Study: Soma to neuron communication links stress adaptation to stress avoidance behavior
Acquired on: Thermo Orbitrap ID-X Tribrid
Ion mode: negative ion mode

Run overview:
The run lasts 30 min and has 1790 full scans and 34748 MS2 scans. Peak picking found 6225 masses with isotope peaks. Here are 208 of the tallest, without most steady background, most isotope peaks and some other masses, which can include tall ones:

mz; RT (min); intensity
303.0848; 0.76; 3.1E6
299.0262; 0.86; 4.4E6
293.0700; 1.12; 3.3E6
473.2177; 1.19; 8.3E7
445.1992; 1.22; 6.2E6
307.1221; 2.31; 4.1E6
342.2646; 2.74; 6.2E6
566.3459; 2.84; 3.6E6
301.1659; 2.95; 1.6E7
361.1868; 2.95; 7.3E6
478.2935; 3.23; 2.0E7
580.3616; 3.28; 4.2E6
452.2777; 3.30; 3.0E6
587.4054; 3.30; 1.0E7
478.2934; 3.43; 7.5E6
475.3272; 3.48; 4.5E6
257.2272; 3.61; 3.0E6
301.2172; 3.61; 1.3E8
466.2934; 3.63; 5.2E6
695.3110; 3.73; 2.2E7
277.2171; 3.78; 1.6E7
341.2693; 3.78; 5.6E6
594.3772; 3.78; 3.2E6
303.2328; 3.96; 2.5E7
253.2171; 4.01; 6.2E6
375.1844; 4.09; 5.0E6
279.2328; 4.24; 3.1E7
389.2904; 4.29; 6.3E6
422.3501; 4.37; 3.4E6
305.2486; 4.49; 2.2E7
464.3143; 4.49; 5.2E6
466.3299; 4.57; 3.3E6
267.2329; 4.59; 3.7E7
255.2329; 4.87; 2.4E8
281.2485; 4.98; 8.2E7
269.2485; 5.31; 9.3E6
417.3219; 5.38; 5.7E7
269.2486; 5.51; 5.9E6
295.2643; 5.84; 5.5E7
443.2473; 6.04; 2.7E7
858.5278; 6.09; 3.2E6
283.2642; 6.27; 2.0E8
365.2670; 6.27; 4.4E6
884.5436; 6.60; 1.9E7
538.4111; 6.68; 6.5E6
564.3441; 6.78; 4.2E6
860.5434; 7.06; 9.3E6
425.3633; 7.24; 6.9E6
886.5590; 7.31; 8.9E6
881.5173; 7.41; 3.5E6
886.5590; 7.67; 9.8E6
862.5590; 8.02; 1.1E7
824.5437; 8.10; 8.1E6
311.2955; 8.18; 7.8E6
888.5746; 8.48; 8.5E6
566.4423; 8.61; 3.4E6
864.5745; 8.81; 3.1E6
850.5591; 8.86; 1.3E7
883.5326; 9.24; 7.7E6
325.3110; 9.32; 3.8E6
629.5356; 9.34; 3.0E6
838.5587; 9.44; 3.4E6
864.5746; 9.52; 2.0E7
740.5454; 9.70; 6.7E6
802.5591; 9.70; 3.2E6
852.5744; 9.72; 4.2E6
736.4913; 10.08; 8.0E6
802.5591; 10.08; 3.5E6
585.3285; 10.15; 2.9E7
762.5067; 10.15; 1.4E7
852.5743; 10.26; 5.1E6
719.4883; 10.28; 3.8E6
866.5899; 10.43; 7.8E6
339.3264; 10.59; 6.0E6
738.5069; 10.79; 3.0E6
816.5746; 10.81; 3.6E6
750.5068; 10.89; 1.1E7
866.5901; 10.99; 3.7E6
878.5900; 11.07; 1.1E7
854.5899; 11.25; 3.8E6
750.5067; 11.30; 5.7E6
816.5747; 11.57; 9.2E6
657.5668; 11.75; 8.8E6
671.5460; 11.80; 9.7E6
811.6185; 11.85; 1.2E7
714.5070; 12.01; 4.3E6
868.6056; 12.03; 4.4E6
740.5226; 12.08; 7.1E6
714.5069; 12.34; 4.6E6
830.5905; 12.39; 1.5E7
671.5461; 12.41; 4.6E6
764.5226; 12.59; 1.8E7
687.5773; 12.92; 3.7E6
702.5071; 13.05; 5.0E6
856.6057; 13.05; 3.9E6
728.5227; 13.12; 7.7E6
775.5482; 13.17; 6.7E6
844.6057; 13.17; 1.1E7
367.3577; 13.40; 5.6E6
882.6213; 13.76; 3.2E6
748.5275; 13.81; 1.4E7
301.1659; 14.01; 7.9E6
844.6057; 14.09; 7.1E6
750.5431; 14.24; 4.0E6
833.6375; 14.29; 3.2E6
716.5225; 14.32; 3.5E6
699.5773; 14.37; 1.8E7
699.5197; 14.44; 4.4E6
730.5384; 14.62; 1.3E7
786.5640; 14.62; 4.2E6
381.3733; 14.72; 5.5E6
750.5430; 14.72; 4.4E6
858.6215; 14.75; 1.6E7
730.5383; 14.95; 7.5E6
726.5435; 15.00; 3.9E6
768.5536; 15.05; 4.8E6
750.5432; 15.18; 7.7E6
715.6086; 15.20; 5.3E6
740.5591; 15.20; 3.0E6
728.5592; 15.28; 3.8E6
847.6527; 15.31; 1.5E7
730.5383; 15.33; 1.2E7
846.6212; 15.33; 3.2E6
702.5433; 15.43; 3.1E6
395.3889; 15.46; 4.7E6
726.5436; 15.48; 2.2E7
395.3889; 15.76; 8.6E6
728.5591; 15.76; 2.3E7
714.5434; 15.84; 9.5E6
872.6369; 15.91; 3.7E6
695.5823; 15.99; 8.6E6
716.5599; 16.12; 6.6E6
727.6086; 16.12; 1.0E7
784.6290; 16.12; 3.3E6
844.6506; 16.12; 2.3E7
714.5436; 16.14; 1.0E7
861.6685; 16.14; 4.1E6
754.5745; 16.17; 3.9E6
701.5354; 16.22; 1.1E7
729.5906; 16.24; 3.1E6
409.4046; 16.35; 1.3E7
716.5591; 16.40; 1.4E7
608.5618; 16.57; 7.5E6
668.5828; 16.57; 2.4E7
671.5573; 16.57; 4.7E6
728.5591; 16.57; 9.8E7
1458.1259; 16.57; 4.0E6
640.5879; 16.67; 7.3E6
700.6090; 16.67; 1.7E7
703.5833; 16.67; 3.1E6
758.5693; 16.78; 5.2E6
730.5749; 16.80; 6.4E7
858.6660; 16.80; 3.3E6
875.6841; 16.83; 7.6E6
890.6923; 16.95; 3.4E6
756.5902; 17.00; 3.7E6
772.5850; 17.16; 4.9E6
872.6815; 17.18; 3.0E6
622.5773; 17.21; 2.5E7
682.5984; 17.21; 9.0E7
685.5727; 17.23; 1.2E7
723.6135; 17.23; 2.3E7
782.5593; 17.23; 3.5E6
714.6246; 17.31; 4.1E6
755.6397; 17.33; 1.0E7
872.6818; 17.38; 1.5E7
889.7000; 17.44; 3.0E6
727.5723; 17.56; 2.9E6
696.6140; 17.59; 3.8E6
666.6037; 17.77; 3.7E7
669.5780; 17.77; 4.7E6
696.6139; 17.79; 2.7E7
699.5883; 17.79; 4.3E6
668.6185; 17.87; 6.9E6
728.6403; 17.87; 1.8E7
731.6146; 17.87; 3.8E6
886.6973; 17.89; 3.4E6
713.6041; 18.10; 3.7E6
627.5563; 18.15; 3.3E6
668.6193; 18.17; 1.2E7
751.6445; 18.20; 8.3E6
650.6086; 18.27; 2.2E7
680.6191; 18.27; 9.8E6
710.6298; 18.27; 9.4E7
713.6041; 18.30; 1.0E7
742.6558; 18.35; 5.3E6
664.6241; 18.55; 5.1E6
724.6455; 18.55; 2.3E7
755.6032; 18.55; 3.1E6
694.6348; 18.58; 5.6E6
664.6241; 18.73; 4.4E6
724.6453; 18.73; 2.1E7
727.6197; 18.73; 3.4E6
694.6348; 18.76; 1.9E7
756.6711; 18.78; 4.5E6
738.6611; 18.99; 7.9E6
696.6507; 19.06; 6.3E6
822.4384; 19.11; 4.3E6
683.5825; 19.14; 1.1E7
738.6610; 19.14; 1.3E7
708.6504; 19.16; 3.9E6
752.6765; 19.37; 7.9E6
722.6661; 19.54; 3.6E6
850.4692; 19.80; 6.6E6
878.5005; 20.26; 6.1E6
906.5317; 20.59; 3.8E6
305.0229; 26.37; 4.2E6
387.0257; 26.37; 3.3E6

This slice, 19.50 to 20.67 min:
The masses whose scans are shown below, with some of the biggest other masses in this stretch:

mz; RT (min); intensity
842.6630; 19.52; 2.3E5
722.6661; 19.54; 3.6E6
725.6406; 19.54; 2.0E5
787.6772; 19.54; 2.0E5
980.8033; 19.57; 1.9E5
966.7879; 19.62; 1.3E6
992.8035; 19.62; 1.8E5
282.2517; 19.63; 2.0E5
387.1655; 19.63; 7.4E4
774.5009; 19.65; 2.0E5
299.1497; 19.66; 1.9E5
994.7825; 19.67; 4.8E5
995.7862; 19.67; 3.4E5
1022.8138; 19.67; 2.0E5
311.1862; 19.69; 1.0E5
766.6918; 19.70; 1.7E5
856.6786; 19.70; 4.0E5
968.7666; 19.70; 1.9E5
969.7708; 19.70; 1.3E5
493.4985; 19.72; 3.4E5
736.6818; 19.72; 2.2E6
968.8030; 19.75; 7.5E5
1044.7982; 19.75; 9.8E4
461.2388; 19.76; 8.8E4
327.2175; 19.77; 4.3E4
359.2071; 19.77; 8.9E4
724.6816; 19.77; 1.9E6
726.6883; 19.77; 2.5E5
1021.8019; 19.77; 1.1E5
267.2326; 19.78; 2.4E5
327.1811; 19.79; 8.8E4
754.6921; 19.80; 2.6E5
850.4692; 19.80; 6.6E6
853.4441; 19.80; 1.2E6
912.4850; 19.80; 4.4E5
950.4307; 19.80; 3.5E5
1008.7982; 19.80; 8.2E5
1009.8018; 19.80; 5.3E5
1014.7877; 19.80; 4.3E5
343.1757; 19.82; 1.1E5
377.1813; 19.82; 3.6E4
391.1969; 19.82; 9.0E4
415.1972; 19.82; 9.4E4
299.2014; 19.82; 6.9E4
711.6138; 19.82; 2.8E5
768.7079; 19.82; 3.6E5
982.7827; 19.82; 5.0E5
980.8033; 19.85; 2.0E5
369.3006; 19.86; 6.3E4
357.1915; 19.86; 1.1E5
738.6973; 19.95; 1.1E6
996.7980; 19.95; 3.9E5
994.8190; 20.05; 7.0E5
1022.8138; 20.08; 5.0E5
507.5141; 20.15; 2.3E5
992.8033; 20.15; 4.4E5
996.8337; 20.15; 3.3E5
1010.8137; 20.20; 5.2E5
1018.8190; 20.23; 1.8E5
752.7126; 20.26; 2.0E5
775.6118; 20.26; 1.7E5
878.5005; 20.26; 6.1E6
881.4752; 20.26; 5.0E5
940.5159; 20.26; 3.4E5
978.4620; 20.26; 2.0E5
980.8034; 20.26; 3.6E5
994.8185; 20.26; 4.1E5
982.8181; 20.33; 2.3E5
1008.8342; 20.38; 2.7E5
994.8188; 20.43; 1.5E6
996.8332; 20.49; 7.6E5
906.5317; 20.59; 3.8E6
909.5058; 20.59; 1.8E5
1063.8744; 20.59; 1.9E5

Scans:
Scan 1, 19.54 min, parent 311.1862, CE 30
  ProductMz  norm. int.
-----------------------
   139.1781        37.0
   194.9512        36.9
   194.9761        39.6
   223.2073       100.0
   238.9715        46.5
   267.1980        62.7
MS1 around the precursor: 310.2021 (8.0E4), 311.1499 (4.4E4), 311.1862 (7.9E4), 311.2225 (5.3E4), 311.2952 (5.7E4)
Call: Tentative composition C17H27O5-. The spectrum may be mixed.

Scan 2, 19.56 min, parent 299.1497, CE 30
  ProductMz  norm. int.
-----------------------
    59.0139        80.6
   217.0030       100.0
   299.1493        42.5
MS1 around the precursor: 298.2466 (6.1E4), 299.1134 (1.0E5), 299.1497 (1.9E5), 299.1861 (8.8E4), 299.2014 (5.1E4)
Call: Tentative composition C15H23O6-. A better scan would help confirm this. The spectrum may be mixed.

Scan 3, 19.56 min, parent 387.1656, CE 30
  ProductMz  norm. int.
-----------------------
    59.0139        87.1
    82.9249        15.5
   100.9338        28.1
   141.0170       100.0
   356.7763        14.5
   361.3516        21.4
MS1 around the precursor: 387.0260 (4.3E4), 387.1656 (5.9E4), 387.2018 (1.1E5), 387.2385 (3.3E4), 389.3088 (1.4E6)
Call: Tentative composition C18H27O9-. A better scan would help confirm this. Much of the strong signal is not assigned to this ion. The spectrum may be mixed.

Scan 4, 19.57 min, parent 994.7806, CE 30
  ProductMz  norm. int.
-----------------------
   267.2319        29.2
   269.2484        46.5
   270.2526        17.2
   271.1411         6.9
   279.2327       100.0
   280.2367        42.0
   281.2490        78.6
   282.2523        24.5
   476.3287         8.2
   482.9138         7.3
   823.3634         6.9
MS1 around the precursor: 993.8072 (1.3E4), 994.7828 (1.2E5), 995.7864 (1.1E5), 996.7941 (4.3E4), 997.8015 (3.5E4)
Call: C58H109NO9P-; most likely C58H110NO9P as [M-H]-. No structure assigned. (p = 0.94). Class: Glycerophospholipids.
Chance of each structure for C58H110NO9P [M-H]-: CCCCCC=CCC=CCCCCCCCC(=O)OC(COC(=O)CCCCCCCCCCCCCCCC)COP(=O)(O)OCCNC(=O)CCCCCCCCCCCCCCCCC, p=0.25; CCCCCC=CCC=CCCCCCCCC(=O)OCC(COP(=O)(O)OCCNC(=O)CCCCCCCCCCCCCCCCC)OC(=O)CCCCCCCCCCCCCCCC, p=0.11; other, p=0.64
Peak formulas, by exact mass: 267.2319 C17H31O2-; 269.2484 C17H33O2-; 279.2327 C18H31O2-; 281.2490 C18H33O2-; 476.3287 C28H47NO3P-

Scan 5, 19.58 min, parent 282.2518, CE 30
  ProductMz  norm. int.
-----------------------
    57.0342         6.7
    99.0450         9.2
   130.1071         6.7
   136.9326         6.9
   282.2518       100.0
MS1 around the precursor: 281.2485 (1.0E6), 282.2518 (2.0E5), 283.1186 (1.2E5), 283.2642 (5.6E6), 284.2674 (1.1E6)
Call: Tentative composition C18H33O2-. What was isolated is the M+1 isotope of that ion. (p = 0.69)

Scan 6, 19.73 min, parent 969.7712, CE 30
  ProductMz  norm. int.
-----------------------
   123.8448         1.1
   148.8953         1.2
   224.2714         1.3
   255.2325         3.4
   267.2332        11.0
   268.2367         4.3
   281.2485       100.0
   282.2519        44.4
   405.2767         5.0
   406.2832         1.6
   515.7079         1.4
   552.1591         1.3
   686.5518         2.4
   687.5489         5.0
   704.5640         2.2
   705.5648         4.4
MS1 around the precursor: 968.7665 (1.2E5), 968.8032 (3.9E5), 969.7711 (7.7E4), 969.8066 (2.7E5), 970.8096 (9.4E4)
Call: C56H107NO9P-; most likely C56H108NO9P as [M-H]-. No structure assigned. What was isolated is the M+1 isotope of that ion. (p = 0.71) The spectrum may be mixed.

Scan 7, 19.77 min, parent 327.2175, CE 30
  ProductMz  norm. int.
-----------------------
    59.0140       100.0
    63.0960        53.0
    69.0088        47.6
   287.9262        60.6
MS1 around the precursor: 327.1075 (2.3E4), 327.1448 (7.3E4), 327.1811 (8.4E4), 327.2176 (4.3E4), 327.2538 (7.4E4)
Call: Tentative composition C18H31O5-. This ion alone may not settle the call. The spectrum may be mixed.

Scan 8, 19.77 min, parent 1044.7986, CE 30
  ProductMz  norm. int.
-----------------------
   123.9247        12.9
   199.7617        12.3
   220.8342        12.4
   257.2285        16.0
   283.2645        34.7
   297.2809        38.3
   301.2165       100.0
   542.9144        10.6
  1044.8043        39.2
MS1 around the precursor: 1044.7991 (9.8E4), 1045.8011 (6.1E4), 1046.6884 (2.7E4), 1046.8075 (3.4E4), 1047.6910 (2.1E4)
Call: C62H111NO9P-; most likely C62H112NO9P as [M-H]-. No structure assigned. (p = 0.74).
Chance of each structure for C62H112NO9P [M-H]-: CCC=CCC=CCC=CCC=CCC=CCCCC(=O)OCC(COP(=O)(O)OCCNC(=O)CCCCCCCCCCCCCCCCC)OC(=O)CCCCCCCCCCCCCCCCCC, p=0.13; CCC=CCC=CCC=CCC=CCC=CCCCC(=O)OC(COC(=O)CCCCCCCCCCCCCCCCCC)COP(=O)(O)OCCNC(=O)CCCCCCCCCCCCCCCCC, p=0.12; other, p=0.75
Peak formulas, by exact mass: 283.2645 C18H35O2-; 301.2165 C20H29O2-; 1044.8043 C62H111NO9P- precursor

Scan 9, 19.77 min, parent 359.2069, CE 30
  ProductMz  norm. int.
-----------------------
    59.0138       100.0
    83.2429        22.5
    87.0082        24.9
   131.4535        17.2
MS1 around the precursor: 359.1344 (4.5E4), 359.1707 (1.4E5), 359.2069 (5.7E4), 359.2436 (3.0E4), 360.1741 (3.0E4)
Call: Tentative composition C18H31O7-. (p = 0.90) The spectrum may be mixed.
Peak formulas, by exact mass: 59.0138 C2H3O2-; 87.0082 C3H3O3-

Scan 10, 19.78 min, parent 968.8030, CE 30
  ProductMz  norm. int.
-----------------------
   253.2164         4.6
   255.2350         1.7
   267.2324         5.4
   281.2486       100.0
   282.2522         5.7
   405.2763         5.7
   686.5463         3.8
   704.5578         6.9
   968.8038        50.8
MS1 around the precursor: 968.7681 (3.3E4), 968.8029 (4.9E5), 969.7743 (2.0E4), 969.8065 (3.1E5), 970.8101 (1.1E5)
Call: [M-H]- of C57H112NO8P; a weak lead is CCCCCCC=CCCCCCCCCCC(=O)OC(COCCCCCCCCCCCCCCCCCC)COP(=O)(O)OCCNC(=O)CCCCCCCCCCCCCCC or something close to it. (p = 0.52). Class: Glycerophospholipids.
Chance of each structure for C57H112NO8P [M-H]-: CCCCCCC=CCCCCCCCCCC(=O)OC(COCCCCCCCCCCCCCCCCCC)COP(=O)(O)OCCNC(=O)CCCCCCCCCCCCCCC, p=0.40; CCCCCCCCCCCC=CCCCCC(=O)OC(COCCCCCCCCCCCCCCCC)COP(=O)(O)OCCNC(=O)CCCCCCCCCCCCCCCCC, p=0.04; other, p=0.56
Peak formulas, by exact mass: 253.2164 C16H29O2-; 267.2324 C17H31O2-; 281.2486 C18H33O2-; 405.2763 C21H42O5P-; 704.5578 C39H79NO7P-; 968.8038 C57H111NO8P- precursor

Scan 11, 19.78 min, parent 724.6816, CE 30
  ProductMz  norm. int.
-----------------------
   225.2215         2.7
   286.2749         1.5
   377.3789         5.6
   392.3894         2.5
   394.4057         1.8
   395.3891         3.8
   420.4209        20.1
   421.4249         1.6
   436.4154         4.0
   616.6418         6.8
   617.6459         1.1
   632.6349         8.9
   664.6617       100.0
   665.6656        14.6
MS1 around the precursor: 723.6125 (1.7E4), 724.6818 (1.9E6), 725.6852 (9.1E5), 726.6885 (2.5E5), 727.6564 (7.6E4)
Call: [M+CH3COO]- of Cer 43:0;O2, C43H87NO3. (p = 1.00).
Peak formulas, by exact mass: 377.3789 C26H49O-; 420.4209 C28H54NO-; 632.6349 C42H82NO2-; 664.6617 C43H86NO3-

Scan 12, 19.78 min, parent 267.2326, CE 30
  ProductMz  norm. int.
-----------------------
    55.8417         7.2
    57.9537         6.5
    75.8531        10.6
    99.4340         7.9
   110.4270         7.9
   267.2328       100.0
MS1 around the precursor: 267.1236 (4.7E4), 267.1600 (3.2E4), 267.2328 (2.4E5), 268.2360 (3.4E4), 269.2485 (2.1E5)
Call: Tentative composition C17H31O2-. May be an in-source fragment.

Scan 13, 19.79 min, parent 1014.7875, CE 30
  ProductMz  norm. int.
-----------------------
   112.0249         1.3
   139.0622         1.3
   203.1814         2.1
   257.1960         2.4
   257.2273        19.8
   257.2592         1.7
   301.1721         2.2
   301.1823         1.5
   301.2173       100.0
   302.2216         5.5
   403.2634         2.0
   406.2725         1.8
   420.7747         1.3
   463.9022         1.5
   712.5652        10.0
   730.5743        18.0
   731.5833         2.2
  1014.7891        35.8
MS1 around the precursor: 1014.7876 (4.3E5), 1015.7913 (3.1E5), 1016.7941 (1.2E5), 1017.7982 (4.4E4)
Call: C61H109NO8P-; most likely C61H110NO8P as [M-H]-. No structure assigned. (p = 0.96). Class: Glycerophospholipids.
Peak formulas, by exact mass: 257.2273 C19H29-; 301.2173 C20H29O2-; 712.5652 C41H79NO6P-; 730.5743 C41H81NO7P-; 1014.7891 C61H109NO8P- precursor

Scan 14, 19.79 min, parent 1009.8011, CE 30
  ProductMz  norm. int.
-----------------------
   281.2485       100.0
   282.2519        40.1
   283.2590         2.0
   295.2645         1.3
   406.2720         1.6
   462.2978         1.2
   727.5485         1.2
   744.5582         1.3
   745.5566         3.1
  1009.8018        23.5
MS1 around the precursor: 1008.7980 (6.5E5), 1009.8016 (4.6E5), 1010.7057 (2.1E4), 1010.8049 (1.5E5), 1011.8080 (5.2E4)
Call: Tentative composition C59H111NO9P-. What was isolated is the M+1 isotope of that ion. (p = 0.69)

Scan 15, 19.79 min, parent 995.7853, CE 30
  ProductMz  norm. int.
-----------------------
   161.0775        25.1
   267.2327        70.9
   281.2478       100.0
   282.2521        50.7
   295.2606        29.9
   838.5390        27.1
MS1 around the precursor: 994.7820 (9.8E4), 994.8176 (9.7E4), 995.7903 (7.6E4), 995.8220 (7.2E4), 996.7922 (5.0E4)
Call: [M-H]- of C58H110NO9P; a weak lead is CCCCCC=CCC=CCCCCCCCCCC(=O)OC(COC(=O)CCCCCCCCCCCCCCCC)COP(=O)(O)OCCNC(=O)CCCCCCCCCCCCCCC or something close to it. What was isolated is the M+1 isotope of that ion. (p = 0.52)

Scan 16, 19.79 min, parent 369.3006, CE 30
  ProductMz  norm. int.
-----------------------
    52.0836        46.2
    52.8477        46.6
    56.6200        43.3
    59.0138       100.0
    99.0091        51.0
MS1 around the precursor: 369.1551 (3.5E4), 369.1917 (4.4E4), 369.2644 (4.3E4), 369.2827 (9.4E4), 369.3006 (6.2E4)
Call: Composition C22H41O4-; not identified further. (p = 0.96) The spectrum may be mixed.
Peak formulas, by exact mass: 59.0138 C2H3O2-; 99.0091 C4H3O3-

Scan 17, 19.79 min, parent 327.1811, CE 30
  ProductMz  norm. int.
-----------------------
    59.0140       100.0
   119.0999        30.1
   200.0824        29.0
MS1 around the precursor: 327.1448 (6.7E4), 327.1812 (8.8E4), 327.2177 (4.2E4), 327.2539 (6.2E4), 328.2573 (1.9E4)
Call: Tentative composition C17H27O6-. (p = 0.56) The spectrum may be mixed.
Peak formulas, by exact mass: 59.0140 C2H3O2-

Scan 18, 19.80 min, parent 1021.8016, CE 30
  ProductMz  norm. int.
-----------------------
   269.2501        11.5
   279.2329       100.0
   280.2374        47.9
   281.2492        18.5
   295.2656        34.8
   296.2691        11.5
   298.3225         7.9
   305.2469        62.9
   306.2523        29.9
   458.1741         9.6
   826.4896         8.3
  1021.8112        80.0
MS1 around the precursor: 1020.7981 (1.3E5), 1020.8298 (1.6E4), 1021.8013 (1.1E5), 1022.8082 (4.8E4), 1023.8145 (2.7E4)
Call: Tentative composition C60H111NO9P-. What was isolated is the M+1 isotope of that ion.

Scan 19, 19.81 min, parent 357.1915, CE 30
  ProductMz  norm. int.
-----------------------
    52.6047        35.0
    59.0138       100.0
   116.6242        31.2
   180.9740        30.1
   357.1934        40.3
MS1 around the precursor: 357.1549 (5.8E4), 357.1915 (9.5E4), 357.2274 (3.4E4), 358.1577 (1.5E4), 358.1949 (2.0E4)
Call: Composition C18H29O7-; not identified further. A better scan would help confirm this. (p = 0.97) The spectrum may be mixed.
Peak formulas, by exact mass: 59.0138 C2H3O2-; 357.1934 C18H29O7- precursor

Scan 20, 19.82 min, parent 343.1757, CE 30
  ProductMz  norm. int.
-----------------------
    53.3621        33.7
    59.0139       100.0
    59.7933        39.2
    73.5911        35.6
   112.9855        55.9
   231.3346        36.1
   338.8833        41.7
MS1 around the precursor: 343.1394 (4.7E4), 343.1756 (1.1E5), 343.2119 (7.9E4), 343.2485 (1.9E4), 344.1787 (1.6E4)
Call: Tentative composition C17H27O7-. Much of the strong signal is not assigned to this ion. The spectrum may be mixed.

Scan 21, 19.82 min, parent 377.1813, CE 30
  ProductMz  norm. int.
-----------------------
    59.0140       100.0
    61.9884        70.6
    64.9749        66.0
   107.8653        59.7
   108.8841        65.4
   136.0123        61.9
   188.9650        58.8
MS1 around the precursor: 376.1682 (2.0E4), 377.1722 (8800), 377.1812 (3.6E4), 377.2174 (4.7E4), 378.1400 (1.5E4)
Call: Tentative composition C17H29O9-. A better scan would help confirm this. Much of the strong signal is not assigned to this ion. The spectrum may be mixed.

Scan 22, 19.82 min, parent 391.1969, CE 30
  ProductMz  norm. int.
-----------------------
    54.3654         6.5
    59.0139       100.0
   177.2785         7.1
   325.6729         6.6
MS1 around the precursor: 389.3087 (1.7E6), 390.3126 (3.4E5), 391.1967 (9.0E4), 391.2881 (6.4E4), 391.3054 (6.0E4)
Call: Composition C18H31O9-; not identified further. A better scan would help confirm this. (p = 0.90) The spectrum may be mixed.
Peak formulas, by exact mass: 59.0139 C2H3O2-

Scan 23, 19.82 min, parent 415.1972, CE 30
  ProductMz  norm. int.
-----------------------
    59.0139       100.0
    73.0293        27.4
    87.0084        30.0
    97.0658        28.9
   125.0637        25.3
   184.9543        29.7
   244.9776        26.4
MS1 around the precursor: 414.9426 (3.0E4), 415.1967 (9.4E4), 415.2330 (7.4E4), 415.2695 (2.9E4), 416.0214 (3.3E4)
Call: Composition C20H31O9-; not identified further. A better scan would help confirm this. (p = 0.94) The spectrum may be mixed.
Peak formulas, by exact mass: 59.0139 C2H3O2-; 73.0293 C3H5O2-; 87.0084 C3H3O3-; 97.0658 C6H9O-

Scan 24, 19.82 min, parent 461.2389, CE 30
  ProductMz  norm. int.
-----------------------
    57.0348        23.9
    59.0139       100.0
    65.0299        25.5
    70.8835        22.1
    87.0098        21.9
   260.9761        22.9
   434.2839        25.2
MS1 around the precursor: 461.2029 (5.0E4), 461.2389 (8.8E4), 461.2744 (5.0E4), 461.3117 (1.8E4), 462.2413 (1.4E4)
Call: Tentative composition C22H37O10-. A better scan would help confirm this. (p = 0.88) The spectrum may be mixed.
Peak formulas, by exact mass: 57.0348 C3H5O-; 59.0139 C2H3O2-

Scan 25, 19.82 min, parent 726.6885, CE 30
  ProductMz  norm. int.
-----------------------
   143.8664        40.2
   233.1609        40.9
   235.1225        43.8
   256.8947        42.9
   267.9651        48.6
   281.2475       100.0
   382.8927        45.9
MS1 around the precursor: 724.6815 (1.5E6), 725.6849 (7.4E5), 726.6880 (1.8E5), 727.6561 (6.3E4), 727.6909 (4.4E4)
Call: Tentative composition C45H90NO5-. What was isolated is the M+2 isotope of that ion.

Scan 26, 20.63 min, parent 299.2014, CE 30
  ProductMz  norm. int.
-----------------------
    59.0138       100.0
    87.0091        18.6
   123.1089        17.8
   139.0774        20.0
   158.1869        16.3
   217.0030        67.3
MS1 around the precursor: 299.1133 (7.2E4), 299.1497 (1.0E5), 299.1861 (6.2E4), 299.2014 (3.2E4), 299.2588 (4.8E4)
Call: Not annotated. The spectrum may be mixed.

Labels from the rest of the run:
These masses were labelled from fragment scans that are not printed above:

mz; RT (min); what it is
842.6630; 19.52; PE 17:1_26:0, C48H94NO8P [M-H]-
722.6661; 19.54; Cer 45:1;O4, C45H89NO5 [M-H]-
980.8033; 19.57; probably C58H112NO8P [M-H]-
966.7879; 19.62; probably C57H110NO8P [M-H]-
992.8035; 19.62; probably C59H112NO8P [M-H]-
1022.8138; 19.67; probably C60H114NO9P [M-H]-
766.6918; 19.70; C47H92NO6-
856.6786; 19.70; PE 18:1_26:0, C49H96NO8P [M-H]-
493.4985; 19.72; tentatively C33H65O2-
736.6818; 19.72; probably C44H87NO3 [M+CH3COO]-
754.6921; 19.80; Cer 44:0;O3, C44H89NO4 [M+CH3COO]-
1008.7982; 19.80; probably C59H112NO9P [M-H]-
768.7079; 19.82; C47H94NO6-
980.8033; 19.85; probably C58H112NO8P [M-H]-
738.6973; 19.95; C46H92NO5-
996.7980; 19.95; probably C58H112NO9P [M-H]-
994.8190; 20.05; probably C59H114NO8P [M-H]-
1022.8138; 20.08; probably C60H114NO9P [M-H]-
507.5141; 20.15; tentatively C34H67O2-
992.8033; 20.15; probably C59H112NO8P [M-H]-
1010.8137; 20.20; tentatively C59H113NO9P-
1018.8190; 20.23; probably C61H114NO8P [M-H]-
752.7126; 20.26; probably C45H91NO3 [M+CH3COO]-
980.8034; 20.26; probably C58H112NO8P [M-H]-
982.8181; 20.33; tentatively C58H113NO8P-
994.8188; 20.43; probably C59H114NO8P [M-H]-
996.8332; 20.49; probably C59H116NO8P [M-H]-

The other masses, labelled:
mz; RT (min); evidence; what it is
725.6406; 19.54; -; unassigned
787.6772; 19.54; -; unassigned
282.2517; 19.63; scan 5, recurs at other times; perhaps an isotope peak of C18H33O2- (perhaps background, or a peak's tail)
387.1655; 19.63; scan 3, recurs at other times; tentatively C18H27O9- (the spectrum may be mixed) (perhaps background, or a peak's tail)
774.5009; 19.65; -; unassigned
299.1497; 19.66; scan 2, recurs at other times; tentatively C15H23O6- (the spectrum may be mixed) (perhaps background, or a peak's tail)
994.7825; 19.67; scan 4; probably C58H110NO9P [M-H]-
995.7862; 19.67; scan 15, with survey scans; probably an isotope peak of 994.7825
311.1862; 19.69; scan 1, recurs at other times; tentatively C17H27O5- (the spectrum may be mixed) (perhaps background, or a peak's tail)
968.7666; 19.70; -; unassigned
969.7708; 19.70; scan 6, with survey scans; probably an isotope peak of 968.7666
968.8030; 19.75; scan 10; tentatively CCCCCCC=CCCCCCCCCCC(=O)OC(COCCCCCCCCCCCCCCCCCC)COP(=O)(O)OCCNC(=O)CCCCCCCCCCCCCCC or an isomer, C57H112NO8P [M-H]-
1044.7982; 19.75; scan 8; probably C62H112NO9P [M-H]-
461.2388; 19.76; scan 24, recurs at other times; tentatively C22H37O10- (the spectrum may be mixed) (perhaps background, or a peak's tail)
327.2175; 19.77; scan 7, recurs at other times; tentatively C18H31O5- (the spectrum may be mixed) (perhaps background, or a peak's tail)
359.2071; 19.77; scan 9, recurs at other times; tentatively C18H31O7- (the spectrum may be mixed) (perhaps background, or a peak's tail)
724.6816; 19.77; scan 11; Cer 43:0;O2, C43H87NO3 [M+CH3COO]-
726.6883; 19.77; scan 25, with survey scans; probably an isotope peak of 724.6816
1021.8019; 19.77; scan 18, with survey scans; probably an isotope peak of 1020.7982
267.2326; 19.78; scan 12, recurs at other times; tentatively C17H31O2- (perhaps background, or a peak's tail)
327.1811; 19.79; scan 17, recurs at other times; tentatively C17H27O6- (the spectrum may be mixed) (perhaps background, or a peak's tail)
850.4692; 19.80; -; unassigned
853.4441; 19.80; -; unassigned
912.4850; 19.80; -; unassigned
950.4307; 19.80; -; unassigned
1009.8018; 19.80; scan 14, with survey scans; probably an isotope peak of 1008.7982
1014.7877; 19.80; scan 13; probably C61H110NO8P [M-H]-
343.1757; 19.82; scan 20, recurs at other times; tentatively C17H27O7- (the spectrum may be mixed) (perhaps background, or a peak's tail)
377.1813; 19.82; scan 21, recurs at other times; tentatively C17H29O9- (the spectrum may be mixed) (perhaps background, or a peak's tail)
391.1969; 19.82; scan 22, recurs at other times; probably C18H31O9- (the spectrum may be mixed) (perhaps background, or a peak's tail)
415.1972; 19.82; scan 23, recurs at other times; probably C20H31O9- (the spectrum may be mixed) (perhaps background, or a peak's tail)
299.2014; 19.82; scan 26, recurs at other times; unassigned (perhaps background, or a peak's tail)
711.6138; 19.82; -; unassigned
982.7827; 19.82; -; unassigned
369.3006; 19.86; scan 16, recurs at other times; C22H41O4- (the spectrum may be mixed) (perhaps background, or a peak's tail)
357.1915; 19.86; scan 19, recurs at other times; probably C18H29O7- (the spectrum may be mixed) (perhaps background, or a peak's tail)
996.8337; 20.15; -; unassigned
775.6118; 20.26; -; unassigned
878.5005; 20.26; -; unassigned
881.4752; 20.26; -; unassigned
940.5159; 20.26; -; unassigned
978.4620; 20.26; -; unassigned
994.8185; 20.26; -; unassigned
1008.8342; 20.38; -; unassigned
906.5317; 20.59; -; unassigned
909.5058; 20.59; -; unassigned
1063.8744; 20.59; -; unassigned